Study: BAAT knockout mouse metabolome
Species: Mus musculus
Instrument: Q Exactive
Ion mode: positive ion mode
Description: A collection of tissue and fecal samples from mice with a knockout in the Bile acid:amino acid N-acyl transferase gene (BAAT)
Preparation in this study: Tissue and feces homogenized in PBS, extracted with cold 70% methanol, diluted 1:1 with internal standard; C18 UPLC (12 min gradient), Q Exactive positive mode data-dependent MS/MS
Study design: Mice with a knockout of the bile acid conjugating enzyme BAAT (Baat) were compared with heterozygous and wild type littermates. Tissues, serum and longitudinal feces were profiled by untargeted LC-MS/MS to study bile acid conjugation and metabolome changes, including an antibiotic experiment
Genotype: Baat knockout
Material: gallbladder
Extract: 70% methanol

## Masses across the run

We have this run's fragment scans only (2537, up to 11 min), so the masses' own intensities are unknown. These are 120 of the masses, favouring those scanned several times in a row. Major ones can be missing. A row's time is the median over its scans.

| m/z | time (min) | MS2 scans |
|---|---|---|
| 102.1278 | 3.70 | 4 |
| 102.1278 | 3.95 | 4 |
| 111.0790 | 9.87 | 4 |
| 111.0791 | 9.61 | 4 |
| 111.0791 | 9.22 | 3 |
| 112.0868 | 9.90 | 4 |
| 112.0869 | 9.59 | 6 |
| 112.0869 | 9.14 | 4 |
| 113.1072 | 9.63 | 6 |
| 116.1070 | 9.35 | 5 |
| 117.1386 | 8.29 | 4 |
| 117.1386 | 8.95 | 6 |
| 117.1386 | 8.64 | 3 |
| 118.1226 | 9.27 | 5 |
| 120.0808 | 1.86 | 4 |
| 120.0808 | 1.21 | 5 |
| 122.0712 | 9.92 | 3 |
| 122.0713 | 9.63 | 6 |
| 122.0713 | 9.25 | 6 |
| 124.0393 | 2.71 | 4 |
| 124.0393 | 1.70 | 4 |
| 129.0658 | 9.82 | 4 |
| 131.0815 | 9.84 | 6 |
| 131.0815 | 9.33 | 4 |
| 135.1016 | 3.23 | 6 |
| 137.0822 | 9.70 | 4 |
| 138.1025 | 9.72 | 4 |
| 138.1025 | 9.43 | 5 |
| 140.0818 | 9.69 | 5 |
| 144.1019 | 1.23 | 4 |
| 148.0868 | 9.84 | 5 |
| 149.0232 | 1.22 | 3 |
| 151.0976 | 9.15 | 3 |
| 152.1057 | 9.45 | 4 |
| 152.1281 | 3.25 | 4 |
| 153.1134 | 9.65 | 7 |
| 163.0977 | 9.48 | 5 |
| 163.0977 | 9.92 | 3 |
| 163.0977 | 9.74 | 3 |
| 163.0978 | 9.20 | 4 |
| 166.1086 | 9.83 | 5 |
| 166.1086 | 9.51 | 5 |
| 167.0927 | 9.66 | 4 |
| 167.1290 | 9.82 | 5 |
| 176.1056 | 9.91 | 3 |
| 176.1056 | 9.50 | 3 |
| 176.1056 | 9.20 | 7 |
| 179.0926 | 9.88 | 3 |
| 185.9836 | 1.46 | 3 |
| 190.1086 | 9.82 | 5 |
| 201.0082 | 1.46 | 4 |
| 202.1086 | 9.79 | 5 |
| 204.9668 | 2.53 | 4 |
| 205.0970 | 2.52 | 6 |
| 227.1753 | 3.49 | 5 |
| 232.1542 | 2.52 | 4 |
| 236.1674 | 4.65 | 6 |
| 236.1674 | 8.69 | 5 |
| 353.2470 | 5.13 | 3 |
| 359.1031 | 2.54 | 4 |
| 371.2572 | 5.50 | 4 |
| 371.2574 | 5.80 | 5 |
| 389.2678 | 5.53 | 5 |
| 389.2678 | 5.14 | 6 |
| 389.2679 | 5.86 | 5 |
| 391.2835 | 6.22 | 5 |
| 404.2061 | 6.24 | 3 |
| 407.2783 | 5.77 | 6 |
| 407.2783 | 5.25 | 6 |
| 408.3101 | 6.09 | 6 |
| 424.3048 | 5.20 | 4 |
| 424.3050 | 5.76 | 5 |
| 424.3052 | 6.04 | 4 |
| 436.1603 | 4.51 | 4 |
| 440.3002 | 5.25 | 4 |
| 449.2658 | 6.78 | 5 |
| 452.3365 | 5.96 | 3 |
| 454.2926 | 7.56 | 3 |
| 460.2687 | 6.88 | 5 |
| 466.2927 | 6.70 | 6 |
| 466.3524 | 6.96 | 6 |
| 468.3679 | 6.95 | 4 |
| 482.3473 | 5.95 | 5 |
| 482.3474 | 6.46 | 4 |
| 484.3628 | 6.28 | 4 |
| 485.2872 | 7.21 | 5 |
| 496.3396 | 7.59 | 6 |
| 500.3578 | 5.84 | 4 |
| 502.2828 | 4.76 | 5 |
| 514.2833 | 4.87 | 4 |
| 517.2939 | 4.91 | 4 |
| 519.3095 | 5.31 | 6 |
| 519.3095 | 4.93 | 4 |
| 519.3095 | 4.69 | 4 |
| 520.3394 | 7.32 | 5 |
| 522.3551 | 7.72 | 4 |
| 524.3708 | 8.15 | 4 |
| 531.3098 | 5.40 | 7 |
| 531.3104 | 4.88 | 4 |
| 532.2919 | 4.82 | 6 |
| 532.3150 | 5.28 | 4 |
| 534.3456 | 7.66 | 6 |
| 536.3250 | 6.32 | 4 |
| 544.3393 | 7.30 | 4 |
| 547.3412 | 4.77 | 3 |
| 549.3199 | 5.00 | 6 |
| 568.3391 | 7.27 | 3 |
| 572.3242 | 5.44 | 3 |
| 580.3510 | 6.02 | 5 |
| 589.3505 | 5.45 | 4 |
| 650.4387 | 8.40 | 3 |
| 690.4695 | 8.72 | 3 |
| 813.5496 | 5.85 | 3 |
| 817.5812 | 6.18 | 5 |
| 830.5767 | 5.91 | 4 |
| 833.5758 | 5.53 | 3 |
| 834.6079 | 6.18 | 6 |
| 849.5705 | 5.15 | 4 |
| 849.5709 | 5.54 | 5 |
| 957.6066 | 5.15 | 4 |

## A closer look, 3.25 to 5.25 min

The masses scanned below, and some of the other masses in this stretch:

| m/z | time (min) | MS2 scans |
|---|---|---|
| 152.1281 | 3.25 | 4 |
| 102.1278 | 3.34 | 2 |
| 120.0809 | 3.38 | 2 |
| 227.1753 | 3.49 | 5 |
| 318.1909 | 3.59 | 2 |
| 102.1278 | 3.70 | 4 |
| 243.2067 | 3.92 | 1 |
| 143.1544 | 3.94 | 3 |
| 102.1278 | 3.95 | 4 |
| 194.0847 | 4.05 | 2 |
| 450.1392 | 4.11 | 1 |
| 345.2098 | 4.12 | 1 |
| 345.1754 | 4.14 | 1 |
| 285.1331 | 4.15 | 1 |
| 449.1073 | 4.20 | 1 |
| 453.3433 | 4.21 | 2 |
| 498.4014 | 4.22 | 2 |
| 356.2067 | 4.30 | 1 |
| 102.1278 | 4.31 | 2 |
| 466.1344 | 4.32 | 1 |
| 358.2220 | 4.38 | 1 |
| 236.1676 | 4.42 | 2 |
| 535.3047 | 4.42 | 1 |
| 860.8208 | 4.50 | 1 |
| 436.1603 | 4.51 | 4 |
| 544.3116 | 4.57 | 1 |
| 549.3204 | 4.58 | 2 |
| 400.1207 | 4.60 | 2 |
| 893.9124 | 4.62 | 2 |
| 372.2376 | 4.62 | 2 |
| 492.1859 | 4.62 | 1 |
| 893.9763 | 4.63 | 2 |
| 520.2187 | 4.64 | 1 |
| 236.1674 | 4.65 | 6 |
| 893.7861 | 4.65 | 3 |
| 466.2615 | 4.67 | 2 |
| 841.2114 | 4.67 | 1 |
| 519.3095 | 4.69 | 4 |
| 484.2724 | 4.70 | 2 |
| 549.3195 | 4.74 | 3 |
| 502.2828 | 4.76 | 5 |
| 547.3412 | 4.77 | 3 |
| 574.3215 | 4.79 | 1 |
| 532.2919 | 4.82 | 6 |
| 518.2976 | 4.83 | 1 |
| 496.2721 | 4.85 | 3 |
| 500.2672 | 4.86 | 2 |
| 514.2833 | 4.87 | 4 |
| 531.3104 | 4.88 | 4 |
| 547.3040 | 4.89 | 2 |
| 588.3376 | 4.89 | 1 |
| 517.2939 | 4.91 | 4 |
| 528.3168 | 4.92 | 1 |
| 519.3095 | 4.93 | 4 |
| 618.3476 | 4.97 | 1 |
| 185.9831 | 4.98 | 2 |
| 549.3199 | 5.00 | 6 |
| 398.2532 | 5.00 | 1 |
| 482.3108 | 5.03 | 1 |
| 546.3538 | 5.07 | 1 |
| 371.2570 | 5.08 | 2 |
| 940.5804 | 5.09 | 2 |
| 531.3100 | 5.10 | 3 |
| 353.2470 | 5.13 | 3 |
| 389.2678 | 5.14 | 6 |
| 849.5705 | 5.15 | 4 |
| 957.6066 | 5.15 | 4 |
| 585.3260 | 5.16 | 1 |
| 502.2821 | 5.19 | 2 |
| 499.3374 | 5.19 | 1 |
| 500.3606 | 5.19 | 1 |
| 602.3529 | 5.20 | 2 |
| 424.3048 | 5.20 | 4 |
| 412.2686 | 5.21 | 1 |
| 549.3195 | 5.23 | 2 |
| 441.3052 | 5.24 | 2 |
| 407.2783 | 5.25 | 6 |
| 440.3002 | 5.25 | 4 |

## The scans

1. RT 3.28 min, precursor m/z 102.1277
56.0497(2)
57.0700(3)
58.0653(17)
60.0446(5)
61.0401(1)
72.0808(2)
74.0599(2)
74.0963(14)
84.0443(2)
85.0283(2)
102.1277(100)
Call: [M+H]+ of C6H15N; best candidate, uncertain: Triethylamine, CCN(CC)CC. Confidence 0.56.
Structure candidates for C6H15N [M+H]+, most likely first:
Triethylamine, CCN(CC)CC (56%)
something else (44%)
Peaks:
57.0700 C4H9+ (loss of C2H7N)
58.0653 C3H8N+ (loss of C3H8)
72.0808 C4H10N+ (loss of C2H6)
74.0963 C4H12N+ (loss of C2H4)
102.1277 C6H16N+ (precursor)

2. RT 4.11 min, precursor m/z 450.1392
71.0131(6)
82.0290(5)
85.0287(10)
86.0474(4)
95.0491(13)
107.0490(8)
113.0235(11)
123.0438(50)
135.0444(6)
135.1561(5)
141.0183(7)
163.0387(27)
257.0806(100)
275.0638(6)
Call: Likely formula C21H20O10 ([M+NH4]+, ion C21H24NO10+). Confidence 0.99. Likely class: Isoflavonoids.
Structure candidates for C21H20O10 [M+NH4]+, most likely first:
O=C1c2ccc(O)cc2OCC1c1ccc(OC2OC(C(=O)O)C(O)C(O)C2O)cc1 (in silico) (18%)
Dihydrodaidzein 7-O-glucuronide, O=C1c2ccc(OC3OC(C(=O)O)C(O)C(O)C3O)cc2OCC1c1ccc(O)cc1 (11%)
something else (71%)
Peaks:
71.0131 C3H3O2+
85.0287 C4H5O2+
95.0491 C6H7O+
107.0490 C7H7O+
113.0235 C5H5O3+
123.0438 C7H7O2+
135.0444 C8H7O2+
141.0183 C6H5O4+
163.0387 C9H7O3+
257.0806 C15H13O4+

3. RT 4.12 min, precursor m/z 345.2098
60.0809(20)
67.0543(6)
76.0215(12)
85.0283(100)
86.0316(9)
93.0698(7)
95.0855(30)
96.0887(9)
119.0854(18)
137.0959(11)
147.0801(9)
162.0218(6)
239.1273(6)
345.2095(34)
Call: Tentatively the lipid CAR 10:2;O2 (C17H29NO6, [M+H]+). The selected precursor is its M+1 isotope peak. Confidence 0.55.

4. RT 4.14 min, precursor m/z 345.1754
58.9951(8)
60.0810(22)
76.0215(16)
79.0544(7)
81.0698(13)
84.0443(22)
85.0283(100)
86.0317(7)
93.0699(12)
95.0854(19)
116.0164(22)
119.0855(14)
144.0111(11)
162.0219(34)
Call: Low-mass fragments fit 119.0855 C9H11+, 95.0854 C7H11+, 93.0699 C7H9+, 85.0283 C4H5O2+, 84.0443 C4H6NO+, 81.0698 C6H9+, 79.0544 C6H7+, 60.0810 C3H10N+. Commonly read as 85.0283 (the acylcarnitine marker), 84.0443 (glutamate or glutamine fragment), though other structures fit. No confident formula. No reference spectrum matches.

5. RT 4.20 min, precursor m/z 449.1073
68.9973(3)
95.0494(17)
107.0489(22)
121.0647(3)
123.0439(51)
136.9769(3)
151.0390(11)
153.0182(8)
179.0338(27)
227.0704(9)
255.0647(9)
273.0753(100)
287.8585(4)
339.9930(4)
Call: The ion is C21H21O11+. Confidence 0.99.
Peaks:
95.0494 C6H7O+
107.0489 C7H7O+
123.0439 C7H7O2+
151.0390 C8H7O3+
153.0182 C7H5O4+
179.0338 C9H7O4+
227.0704 C14H11O3+
255.0647 C15H11O4+
273.0753 C15H13O5+

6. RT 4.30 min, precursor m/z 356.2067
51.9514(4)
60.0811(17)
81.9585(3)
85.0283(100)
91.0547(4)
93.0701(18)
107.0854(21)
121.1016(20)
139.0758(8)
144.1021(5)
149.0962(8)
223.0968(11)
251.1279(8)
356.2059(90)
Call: Level 3: CAR 11:3;O2 | C18H29NO6 | [M+H]+.
Peaks:
60.0811 C3H10N+
85.0283 C4H5O2+
93.0701 C7H9+
107.0854 C8H11+
121.1016 C9H13+
139.0758 C8H11O2+
144.1021 C7H14NO2+
149.0962 C10H13O+
223.0968 C12H15O4+
251.1279 C14H19O4+
356.2059 C18H30NO6+ (precursor)

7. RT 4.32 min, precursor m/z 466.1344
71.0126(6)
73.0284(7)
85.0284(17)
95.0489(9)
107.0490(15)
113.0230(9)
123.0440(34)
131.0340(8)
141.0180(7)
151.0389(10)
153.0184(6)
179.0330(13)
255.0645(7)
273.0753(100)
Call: Likely formula C21H20O11 ([M+NH4]+, ion C21H24NO11+). Confidence 1.00.
Peaks:
71.0126 C3H3O2+
73.0284 C3H5O2+
85.0284 C4H5O2+
95.0489 C6H7O+
107.0490 C7H7O+
113.0230 C5H5O3+
123.0440 C7H7O2+
131.0340 C5H7O4+
141.0180 C6H5O4+
151.0389 C8H7O3+
153.0184 C7H5O4+
179.0330 C9H7O4+
255.0645 C15H11O4+
273.0753 C15H13O5+

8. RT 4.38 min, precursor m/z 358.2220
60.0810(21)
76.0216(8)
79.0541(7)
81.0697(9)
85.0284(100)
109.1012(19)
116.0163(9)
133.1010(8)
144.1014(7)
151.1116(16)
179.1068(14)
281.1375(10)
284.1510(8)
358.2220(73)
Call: Level 3: CAR 11:2;O2 | C18H31NO6 | [M+H]+.
Peaks:
60.0810 C3H10N+
79.0541 C6H7+
81.0697 C6H9+
85.0284 C4H5O2+
109.1012 C8H13+
133.1010 C10H13+
144.1014 C7H14NO2+
151.1116 C10H15O+
179.1068 C11H15O2+
281.1375 C15H21O5+
358.2220 C18H32NO6+ (precursor)

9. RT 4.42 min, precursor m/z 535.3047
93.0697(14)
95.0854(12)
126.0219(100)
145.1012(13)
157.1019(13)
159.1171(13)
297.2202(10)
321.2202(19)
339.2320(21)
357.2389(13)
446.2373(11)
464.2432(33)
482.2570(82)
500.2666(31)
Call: Likely formula C25H43NO8S ([M+NH4]+, ion C25H47N2O8S+). Confidence 0.75. Likely class: Steroids and steroid derivatives.
Structure candidates for C25H43NO8S [M+NH4]+, most likely first:
CC(CC(=O)NCCS(=O)(=O)O)C1CCC2C3C(O)C(O)C4CC(O)C(O)CC4(C)C3CCC12C (in silico) (11%)
CC(CCC(=O)NCCS(=O)(=O)O)C1CCC2C1C(O)CC1C2C(O)C(O)C2CC(O)CCC21C (10%)
CC(CC(=O)NCCS(=O)(=O)O)C1C(O)CC2C3C(O)C(O)C4CC(O)CCC4(C)C3CCC21C (in silico) (3%)
something else (76%)
Peaks:
93.0697 C7H9+
95.0854 C7H11+
126.0219 C2H8NO3S+
145.1012 C11H13+
157.1019 C12H13+
159.1171 C12H15+
357.2389 C18H33N2O5+
482.2570 C25H40NO6S+ (loss of 2 H2O + NH3)
500.2666 C25H42NO7S+ (loss of H2O + NH3)

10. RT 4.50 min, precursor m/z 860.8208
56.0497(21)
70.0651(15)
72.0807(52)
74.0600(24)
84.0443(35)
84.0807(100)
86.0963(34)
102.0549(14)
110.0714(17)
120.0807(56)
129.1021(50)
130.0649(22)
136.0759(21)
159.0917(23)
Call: Low-mass fragments fit 159.0917 C10H11N2+, 136.0759 C8H10NO+, 130.0649 C9H8N+, 129.1021 C6H13N2O+, 120.0807 C8H10N+, 110.0714 C5H8N3+, 102.0549 C4H8NO2+, 86.0963 C5H12N+, 84.0807 C5H10N+, 84.0443 C4H6NO+, 74.0600 C3H8NO+, 72.0807 C4H10N+, 70.0651 C4H8N+, 56.0497 C3H6N+. Commonly read as 159.0917 (tryptophan immonium), 136.0759 (tyrosine immonium), 130.0649 (indole methylene), though other structures fit. No confident formula. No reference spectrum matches.

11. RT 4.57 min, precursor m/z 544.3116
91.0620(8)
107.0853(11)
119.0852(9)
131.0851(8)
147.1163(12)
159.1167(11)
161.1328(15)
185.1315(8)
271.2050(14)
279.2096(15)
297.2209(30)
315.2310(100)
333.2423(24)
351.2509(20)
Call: Likely formula C27H42O10 ([M+NH4]+, ion C27H46NO10+). Confidence 0.94. Likely class: Steroids and steroid derivatives.
Peaks:
107.0853 C8H11+
119.0852 C9H11+
131.0851 C10H11+
147.1163 C11H15+
159.1167 C12H15+
161.1328 C12H17+
185.1315 C14H17+
271.2050 C19H27O+
279.2096 C21H27+
297.2209 C21H29O+
315.2310 C21H31O2+
333.2423 C21H33O3+

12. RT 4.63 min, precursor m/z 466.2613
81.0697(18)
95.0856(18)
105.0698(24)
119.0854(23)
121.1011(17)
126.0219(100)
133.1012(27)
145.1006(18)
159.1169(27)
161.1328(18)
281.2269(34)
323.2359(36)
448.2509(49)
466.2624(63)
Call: The ion is C25H40NO5S+. Confidence 0.99. Likely class: Steroids and steroid derivatives.
Peaks:
81.0697 C6H9+
95.0856 C7H11+
105.0698 C8H9+
119.0854 C9H11+
121.1011 C9H13+
126.0219 C2H8NO3S+
133.1012 C10H13+
145.1006 C11H13+
159.1169 C12H15+
161.1328 C12H17+
281.2269 C21H29+
323.2359 C23H31O+
448.2509 C25H38NO4S+ (loss of H2O)
466.2624 C25H40NO5S+ (precursor)

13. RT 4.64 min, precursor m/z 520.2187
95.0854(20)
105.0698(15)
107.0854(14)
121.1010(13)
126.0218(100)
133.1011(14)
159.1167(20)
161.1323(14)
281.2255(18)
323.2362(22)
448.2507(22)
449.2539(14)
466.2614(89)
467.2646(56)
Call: Low-mass fragments fit 161.1323 C12H17+, 159.1167 C12H15+, 133.1011 C10H13+, 121.1010 C9H13+, 107.0854 C8H11+, 105.0698 C8H9+, 95.0854 C7H11+. No confident formula. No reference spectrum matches.

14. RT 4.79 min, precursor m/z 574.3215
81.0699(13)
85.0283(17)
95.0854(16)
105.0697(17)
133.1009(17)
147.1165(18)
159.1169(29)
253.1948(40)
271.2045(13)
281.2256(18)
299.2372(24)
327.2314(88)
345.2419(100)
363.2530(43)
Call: Likely formula C28H44O11 ([M+NH4]+, ion C28H48NO11+). Confidence 0.98. Likely class: Steroids and steroid derivatives.
Peaks:
81.0699 C6H9+
85.0283 C4H5O2+
95.0854 C7H11+
105.0697 C8H9+
133.1009 C10H13+
147.1165 C11H15+
159.1169 C12H15+
253.1948 C19H25+
271.2045 C19H27O+
281.2256 C21H29+
299.2372 C21H31O+
345.2419 C22H33O3+
363.2530 C22H35O4+

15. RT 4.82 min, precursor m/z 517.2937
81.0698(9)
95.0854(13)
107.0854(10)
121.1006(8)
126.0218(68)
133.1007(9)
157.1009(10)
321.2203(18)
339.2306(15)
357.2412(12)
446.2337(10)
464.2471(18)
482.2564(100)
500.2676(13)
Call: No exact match. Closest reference: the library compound, CC(CCC(=O)O)C1CCC2C3C(O)CC4CC(NCCS(=O)(=O)O)CCC4(C)C3CC(O)C12C ([M+NH4]+ 533.3255), shifted by -16.0313 (-CH4). So [M+NH4]+ of C25H41NO7S. The link is tentative.
Peaks:
81.0698 C6H9+
95.0854 C7H11+
107.0854 C8H11+
121.1006 C9H13+
126.0218 C2H8NO3S+
133.1007 C10H13+
157.1009 C12H13+
464.2471 C25H38NO5S+ (loss of 2 H2O + NH3)
482.2564 C25H40NO6S+ (loss of H2O + NH3)
500.2676 C25H42NO7S+ (loss of NH3)

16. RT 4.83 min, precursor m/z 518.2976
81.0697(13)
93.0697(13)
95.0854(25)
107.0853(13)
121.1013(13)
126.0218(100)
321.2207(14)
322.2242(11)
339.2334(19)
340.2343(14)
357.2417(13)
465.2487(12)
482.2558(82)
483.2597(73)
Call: Neutral losses: H2O + NH3 to 483.2597. Low-mass fragments fit 121.1013 C9H13+, 107.0853 C8H11+, 95.0854 C7H11+, 93.0697 C7H9+, 81.0697 C6H9+. No confident formula. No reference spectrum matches.

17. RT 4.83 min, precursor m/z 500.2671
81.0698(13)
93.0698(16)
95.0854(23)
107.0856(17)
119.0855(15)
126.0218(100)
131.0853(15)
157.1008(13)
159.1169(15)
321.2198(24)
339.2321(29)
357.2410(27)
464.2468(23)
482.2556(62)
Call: Comes out with scan 15, and the two masses fit one molecule, C25H41NO7S, as [M+NH4]+ there and [M+H]+ here. That would make the ion C25H42NO7S+.
Structure candidates for C25H41NO7S [M+H]+, most likely first:
CC(CC(=O)NCCS(=O)(=O)O)C1CCC2C3C(O)C(O)C4CC(=O)CCC4(C)C3CCC12C (in silico) (13%)
CC(CC(=O)NCCS(=O)(=O)O)C1CCC2C3CC(=O)C4(O)CC(O)CCC4(C)C3CCC12C (in silico) (3%)
something else (84%)
Peaks:
81.0698 C6H9+
93.0698 C7H9+
95.0854 C7H11+
107.0856 C8H11+
119.0855 C9H11+
126.0218 C2H8NO3S+
131.0853 C10H11+
157.1008 C12H13+
159.1169 C12H15+
321.2198 C23H29O+
339.2321 C23H31O2+
357.2410 C23H33O3+
464.2468 C25H38NO5S+ (loss of 2 H2O)
482.2556 C25H40NO6S+ (loss of H2O)

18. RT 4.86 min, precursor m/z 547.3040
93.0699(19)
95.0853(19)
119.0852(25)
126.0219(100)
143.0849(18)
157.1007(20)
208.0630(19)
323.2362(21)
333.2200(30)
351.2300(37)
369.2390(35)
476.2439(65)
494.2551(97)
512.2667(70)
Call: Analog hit: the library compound | CC(CCC(=O)O)C1CCC2C3C(O)CC4CC(NCCS(=O)(=O)O)CCC4(C)C3CC(O)C12C | [M+NH4]+ | delta +13.9793 | +O -H2. So [M+NH4]+ of C26H43NO8S. The scaffold is a hypothesis.
Peaks:
93.0699 C7H9+
95.0853 C7H11+
119.0852 C9H11+
126.0219 C2H8NO3S+
143.0849 C11H11+
157.1007 C12H13+
351.2300 C16H35N2O4S+
369.2390 C19H33N2O5+
476.2439 C23H40O8S+•
494.2551 C26H40NO6S+ (loss of 2 H2O + NH3)
512.2667 C26H42NO7S+ (loss of H2O + NH3)

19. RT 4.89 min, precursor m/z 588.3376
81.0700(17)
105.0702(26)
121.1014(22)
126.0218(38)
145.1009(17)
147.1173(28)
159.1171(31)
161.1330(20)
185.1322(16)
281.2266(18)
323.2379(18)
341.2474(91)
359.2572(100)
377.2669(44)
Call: Likely formula C29H46O11 ([M+NH4]+, ion C29H50NO11+). Confidence 0.97.
Peaks:
81.0700 C6H9+
105.0702 C8H9+
121.1014 C9H13+
145.1009 C11H13+
147.1173 C11H15+
159.1171 C12H15+
161.1330 C12H17+
185.1322 C14H17+
281.2266 C21H29+
323.2379 C23H31O+
359.2572 C23H35O3+
377.2669 C23H37O4+

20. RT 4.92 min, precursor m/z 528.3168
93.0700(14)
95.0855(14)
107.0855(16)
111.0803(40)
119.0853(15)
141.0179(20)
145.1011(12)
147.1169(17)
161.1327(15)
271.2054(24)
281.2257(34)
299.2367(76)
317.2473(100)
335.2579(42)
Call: Likely formula C27H42O9 ([M+NH4]+, ion C27H46NO9+). Confidence 0.98.
Peaks:
93.0700 C7H9+
95.0855 C7H11+
107.0855 C8H11+
111.0803 C7H11O+
119.0853 C9H11+
141.0179 C6H5O4+
145.1011 C11H13+
147.1169 C11H15+
161.1327 C12H17+
271.2054 C19H27O+
281.2257 C21H29+
299.2367 C21H31O+
317.2473 C21H33O2+
335.2579 C21H35O3+

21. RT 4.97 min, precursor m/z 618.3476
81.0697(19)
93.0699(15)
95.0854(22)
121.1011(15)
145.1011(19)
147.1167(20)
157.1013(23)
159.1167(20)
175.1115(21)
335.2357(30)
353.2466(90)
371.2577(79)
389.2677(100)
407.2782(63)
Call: Likely formula C30H48O12 ([M+NH4]+, ion C30H52NO12+). Confidence 0.97. Likely class: Steroids and steroid derivatives.
Peaks:
81.0697 C6H9+
93.0699 C7H9+
95.0854 C7H11+
121.1011 C9H13+
145.1011 C11H13+
147.1167 C11H15+
157.1013 C12H13+
159.1167 C12H15+
175.1115 C12H15O+
335.2357 C24H31O+
389.2677 C24H37O4+
407.2782 C24H39O5+

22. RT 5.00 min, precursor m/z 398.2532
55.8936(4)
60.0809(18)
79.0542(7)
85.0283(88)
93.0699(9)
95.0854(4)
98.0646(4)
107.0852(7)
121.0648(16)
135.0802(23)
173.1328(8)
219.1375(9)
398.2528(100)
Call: CAR 14:3;O2, C21H35NO6, [M+H]+; acylcarnitine by its class-specific fragments.
Peaks:
60.0809 C3H10N+
79.0542 C6H7+
85.0283 C4H5O2+
93.0699 C7H9+
95.0854 C7H11+
107.0852 C8H11+
121.0648 C8H9O+
135.0802 C9H11O+
173.1328 C13H17+
219.1375 C14H19O2+
398.2528 C21H36NO6+ (precursor)

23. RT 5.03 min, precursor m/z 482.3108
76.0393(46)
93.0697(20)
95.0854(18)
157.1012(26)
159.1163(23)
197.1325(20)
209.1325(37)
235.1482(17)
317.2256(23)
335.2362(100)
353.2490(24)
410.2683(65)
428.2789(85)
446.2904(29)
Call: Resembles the [M+H]+ spectrum of glycocholic acid (CC(CCC(=O)NCC(=O)O)C1CCC2C3C(O)CC4CC(O)CCC4(C)C3CC(O)C12C, m/z 466.3163); the precursor differs by +O. Ion C26H44NO7+, neutral C26H43NO7. Likely change: an extra oxygen (hydroxylated or oxidized form). The link is tentative.
Peaks:
76.0393 C2H6NO2+
93.0697 C7H9+
95.0854 C7H11+
157.1012 C12H13+
159.1163 C12H15+
197.1325 C15H17+
209.1325 C16H17+
335.2362 C24H31O+
428.2789 C26H38NO4+ (loss of 3 H2O)
446.2904 C26H40NO5+ (loss of 2 H2O)

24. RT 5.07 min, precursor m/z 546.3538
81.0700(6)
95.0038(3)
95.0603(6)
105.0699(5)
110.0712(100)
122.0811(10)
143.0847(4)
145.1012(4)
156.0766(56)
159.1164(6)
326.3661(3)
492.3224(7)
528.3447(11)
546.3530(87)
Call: Likely formula C30H47N3O6 ([M+H]+, ion C30H48N3O6+). Confidence 0.97.
Structure candidates for C30H47N3O6 [M+H]+, most likely first:
His-CA, CC(CCC(=O)NC(Cc1cnc[nH]1)C(=O)O)C1CCC2C3C(O)CC4CC(O)CCC4(C)C3CC(O)C12C (14%)
His-bMCA, CC(CCC(=O)NC(Cc1cnc[nH]1)C(=O)O)C1CCC2C3C(O)C(O)C4CC(O)CCC4(C)C3CCC12C (in silico) (8%)
something else (78%)
Peaks:
81.0700 C6H9+
95.0603 C5H7N2+
105.0699 C8H9+
110.0712 C5H8N3+
122.0811 C4H12NO3+
143.0847 C11H11+
145.1012 C11H13+
156.0766 C6H10N3O2+
159.1164 C12H15+
492.3224 C30H42N3O3+ (loss of 3 H2O)
528.3447 C30H46N3O5+ (loss of H2O)
546.3530 C30H48N3O6+ (precursor)

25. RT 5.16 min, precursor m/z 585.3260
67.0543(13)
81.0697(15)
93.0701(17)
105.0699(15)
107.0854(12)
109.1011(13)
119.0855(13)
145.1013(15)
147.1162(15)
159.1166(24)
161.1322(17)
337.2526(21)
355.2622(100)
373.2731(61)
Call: Tentatively hyocholoyl-24-O-(beta-glucuronate), CC(CCC(=O)OC1OC(C(=O)O)C(O)C(O)C1O)C1CCC2C3C(O)C(O)C4CC(O)CCC4(C)C3CCC12C or a related isomer (C30H48O11, [M+H]+). Confidence 0.51.
Structure candidates for C30H48O11 [M+H]+, most likely first:
hyocholoyl-24-O-(beta-glucuronate), CC(CCC(=O)OC1OC(C(=O)O)C(O)C(O)C1O)C1CCC2C3C(O)C(O)C4CC(O)CCC4(C)C3CCC12C (39%)
something else (61%)
Peaks:
67.0543 C5H7+
81.0697 C6H9+
93.0701 C7H9+
105.0699 C8H9+
107.0854 C8H11+
109.1011 C8H13+
119.0855 C9H11+
145.1013 C11H13+
147.1162 C11H15+
159.1166 C12H15+
161.1322 C12H17+
355.2622 C24H35O2+
373.2731 C24H37O3+

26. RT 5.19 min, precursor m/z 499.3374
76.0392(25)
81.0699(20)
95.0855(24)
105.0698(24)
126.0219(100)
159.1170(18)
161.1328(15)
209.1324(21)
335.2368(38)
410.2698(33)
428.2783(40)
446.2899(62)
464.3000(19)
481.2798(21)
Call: Likely formula C26H43NO7 ([M+NH4]+, ion C26H47N2O7+). Confidence 0.78. Likely class: Steroids and steroid derivatives.
Peaks:
76.0392 C2H6NO2+
81.0699 C6H9+
95.0855 C7H11+
105.0698 C8H9+
159.1170 C12H15+
161.1328 C12H17+
209.1324 C16H17+
335.2368 C24H31O+
410.2698 C26H36NO3+
428.2783 C26H38NO4+
446.2899 C26H40NO5+ (loss of 2 H2O + NH3)
464.3000 C26H42NO6+ (loss of H2O + NH3)

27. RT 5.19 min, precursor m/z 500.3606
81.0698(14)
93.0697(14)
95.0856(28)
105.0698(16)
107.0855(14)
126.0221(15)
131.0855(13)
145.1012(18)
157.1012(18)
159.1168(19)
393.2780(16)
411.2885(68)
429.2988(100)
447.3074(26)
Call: Low-mass fragments fit 159.1168 C12H15+, 157.1012 C12H13+, 145.1012 C11H13+, 131.0855 C10H11+, 107.0855 C8H11+, 105.0698 C8H9+, 95.0856 C7H11+, 93.0697 C7H9+, 81.0698 C6H9+. No confident formula. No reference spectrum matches.

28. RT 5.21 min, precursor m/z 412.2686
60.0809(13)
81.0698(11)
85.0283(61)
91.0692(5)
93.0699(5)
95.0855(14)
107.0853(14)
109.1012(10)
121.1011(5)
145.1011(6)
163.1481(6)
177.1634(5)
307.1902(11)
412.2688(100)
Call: Lipid: CAR 15:3;O2 (C22H37NO6, [M+H]+).
Peaks:
60.0809 C3H10N+
81.0698 C6H9+
85.0283 C4H5O2+
93.0699 C7H9+
95.0855 C7H11+
107.0853 C8H11+
109.1012 C8H13+
121.1011 C9H13+
145.1011 C11H13+
163.1481 C12H19+
177.1634 C13H21+
307.1902 C18H27O4+
412.2688 C22H38NO6+ (precursor)

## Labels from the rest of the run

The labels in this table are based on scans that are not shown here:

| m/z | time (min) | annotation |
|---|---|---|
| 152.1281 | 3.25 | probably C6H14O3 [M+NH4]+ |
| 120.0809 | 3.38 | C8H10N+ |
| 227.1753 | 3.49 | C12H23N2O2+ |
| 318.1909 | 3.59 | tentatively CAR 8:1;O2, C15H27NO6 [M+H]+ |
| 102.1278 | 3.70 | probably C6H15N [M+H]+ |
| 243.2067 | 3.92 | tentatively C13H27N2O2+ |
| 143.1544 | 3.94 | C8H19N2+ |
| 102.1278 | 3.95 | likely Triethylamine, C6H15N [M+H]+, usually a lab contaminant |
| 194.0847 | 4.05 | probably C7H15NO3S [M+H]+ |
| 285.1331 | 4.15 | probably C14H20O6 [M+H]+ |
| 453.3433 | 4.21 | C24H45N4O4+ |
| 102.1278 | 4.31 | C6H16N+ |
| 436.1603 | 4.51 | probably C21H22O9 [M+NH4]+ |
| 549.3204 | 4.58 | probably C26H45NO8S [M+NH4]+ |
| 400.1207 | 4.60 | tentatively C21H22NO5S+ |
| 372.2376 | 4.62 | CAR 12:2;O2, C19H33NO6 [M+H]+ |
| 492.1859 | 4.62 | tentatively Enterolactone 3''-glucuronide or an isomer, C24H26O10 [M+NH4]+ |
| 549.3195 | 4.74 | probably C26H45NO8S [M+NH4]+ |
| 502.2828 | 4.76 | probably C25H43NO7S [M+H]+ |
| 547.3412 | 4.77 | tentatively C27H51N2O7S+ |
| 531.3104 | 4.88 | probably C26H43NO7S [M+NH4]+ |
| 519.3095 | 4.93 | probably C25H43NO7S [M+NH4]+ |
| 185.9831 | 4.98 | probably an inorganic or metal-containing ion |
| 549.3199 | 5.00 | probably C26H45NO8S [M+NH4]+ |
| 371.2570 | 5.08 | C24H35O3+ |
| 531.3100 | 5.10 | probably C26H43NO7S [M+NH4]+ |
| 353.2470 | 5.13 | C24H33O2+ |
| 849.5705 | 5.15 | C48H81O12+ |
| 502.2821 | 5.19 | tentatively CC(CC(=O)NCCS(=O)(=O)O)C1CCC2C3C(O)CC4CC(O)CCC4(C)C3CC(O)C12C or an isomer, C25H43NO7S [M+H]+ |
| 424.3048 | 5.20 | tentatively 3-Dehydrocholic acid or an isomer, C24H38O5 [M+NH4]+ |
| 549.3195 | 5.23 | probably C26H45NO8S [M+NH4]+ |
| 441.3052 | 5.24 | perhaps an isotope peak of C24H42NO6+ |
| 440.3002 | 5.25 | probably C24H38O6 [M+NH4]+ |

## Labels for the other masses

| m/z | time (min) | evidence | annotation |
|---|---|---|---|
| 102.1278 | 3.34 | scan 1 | tentatively Triethylamine, C6H15N [M+H]+, usually a lab contaminant |
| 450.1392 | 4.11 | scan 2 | probably C21H20O10 [M+NH4]+ |
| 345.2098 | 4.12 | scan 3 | perhaps an isotope peak of C17H30NO6+ |
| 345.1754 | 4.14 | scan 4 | unassigned |
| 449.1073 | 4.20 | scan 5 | C21H21O11+ |
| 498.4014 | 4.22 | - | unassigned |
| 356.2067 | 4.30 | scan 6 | CAR 11:3;O2, C18H29NO6 [M+H]+ |
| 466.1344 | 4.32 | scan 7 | probably C21H20O11 [M+NH4]+ |
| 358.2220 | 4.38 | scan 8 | CAR 11:2;O2, C18H31NO6 [M+H]+ |
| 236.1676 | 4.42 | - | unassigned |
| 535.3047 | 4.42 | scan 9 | probably C25H43NO8S [M+NH4]+ |
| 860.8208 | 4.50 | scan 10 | unassigned |
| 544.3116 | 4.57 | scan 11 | probably C27H42O10 [M+NH4]+ |
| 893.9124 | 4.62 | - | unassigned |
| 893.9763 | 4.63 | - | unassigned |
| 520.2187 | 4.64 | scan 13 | unassigned |
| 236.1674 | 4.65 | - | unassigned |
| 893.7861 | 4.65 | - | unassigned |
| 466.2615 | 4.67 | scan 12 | C25H40NO5S+ |
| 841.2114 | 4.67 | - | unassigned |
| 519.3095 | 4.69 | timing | probably [M+NH4]+ of the molecule that gives 502.2828 (C25H43NO7S) |
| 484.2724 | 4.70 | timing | probably [M+H-H2O]+ of the molecule that gives 502.2828 (C25H43NO7S) |
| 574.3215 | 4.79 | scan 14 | probably C28H44O11 [M+NH4]+ |
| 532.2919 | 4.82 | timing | probably [M+H]+ of the molecule that gives 549.3195 (C26H45NO8S) |
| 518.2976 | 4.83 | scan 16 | unassigned |
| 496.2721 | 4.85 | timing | probably [M+H-H2O]+ of the molecule that gives 531.3104 (C26H43NO7S) |
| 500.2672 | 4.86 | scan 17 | probably C25H41NO7S [M+H]+ |
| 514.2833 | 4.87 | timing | probably [M+H]+ of the molecule that gives 531.3104 (C26H43NO7S) |
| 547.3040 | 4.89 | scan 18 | probably C26H43NO8S [M+NH4]+ |
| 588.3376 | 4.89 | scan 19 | probably C29H46O11 [M+NH4]+ |
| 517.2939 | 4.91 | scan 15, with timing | probably [M+NH4]+ of the molecule that gives 500.2672 (C25H41NO7S) |
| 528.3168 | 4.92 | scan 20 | probably C27H42O9 [M+NH4]+ |
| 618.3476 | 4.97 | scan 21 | probably C30H48O12 [M+NH4]+ |
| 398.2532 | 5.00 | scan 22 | CAR 14:3;O2, C21H35NO6 [M+H]+ |
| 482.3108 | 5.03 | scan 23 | probably C26H43NO7 [M+H]+ |
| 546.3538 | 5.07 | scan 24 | probably C30H47N3O6 [M+H]+ |
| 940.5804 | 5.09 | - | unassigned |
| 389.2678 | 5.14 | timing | probably [M+H-H2O]+ of the molecule that gives 424.3048 (tentatively 3-Dehydrocholic acid or an isomer) |
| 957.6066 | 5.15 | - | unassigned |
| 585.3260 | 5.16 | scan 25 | tentatively hyocholoyl-24-O-(beta-glucuronate) or an isomer, C30H48O11 [M+H]+ |
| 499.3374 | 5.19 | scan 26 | probably C26H43NO7 [M+NH4]+ |
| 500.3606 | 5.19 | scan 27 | unassigned |
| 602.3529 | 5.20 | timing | probably [M+NH4]+ of the molecule that gives 585.3260 (tentatively hyocholoyl-24-O-(beta-glucuronate) or an isomer) |
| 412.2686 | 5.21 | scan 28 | CAR 15:3;O2, C22H37NO6 [M+H]+ |
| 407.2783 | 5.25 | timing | probably [M+H]+ of the molecule that gives 424.3048 (tentatively 3-Dehydrocholic acid or an isomer) |

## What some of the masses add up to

- At 4.74 min, 2 masses probably come from one molecule, C26H45NO8S: 549.3195 [M+NH4]+ and 532.2919 [M+H]+.
- At 4.76 min, 3 masses probably come from one molecule, C25H43NO7S: 502.2828 [M+H]+, 519.3095 [M+NH4]+ and 484.2724 [M+H-H2O]+.
- At 4.86 min, 2 masses probably come from one molecule, C25H41NO7S: 500.2672 [M+H]+ and 517.2939 [M+NH4]+.
- At 4.88 min, 3 masses probably come from one molecule, C26H43NO7S: 531.3104 [M+NH4]+, 514.2833 [M+H]+ and 496.2721 [M+H-H2O]+.
- At 5.16 min, 2 masses probably come from one molecule, tentatively hyocholoyl-24-O-(beta-glucuronate) or an isomer (C30H48O11): 585.3260 [M+H]+ and 602.3529 [M+NH4]+.
- At 5.20 min, 3 masses probably come from one molecule, tentatively 3-Dehydrocholic acid or an isomer (C24H38O5): 424.3048 [M+NH4]+, 407.2783 [M+H]+ and 389.2678 [M+H-H2O]+.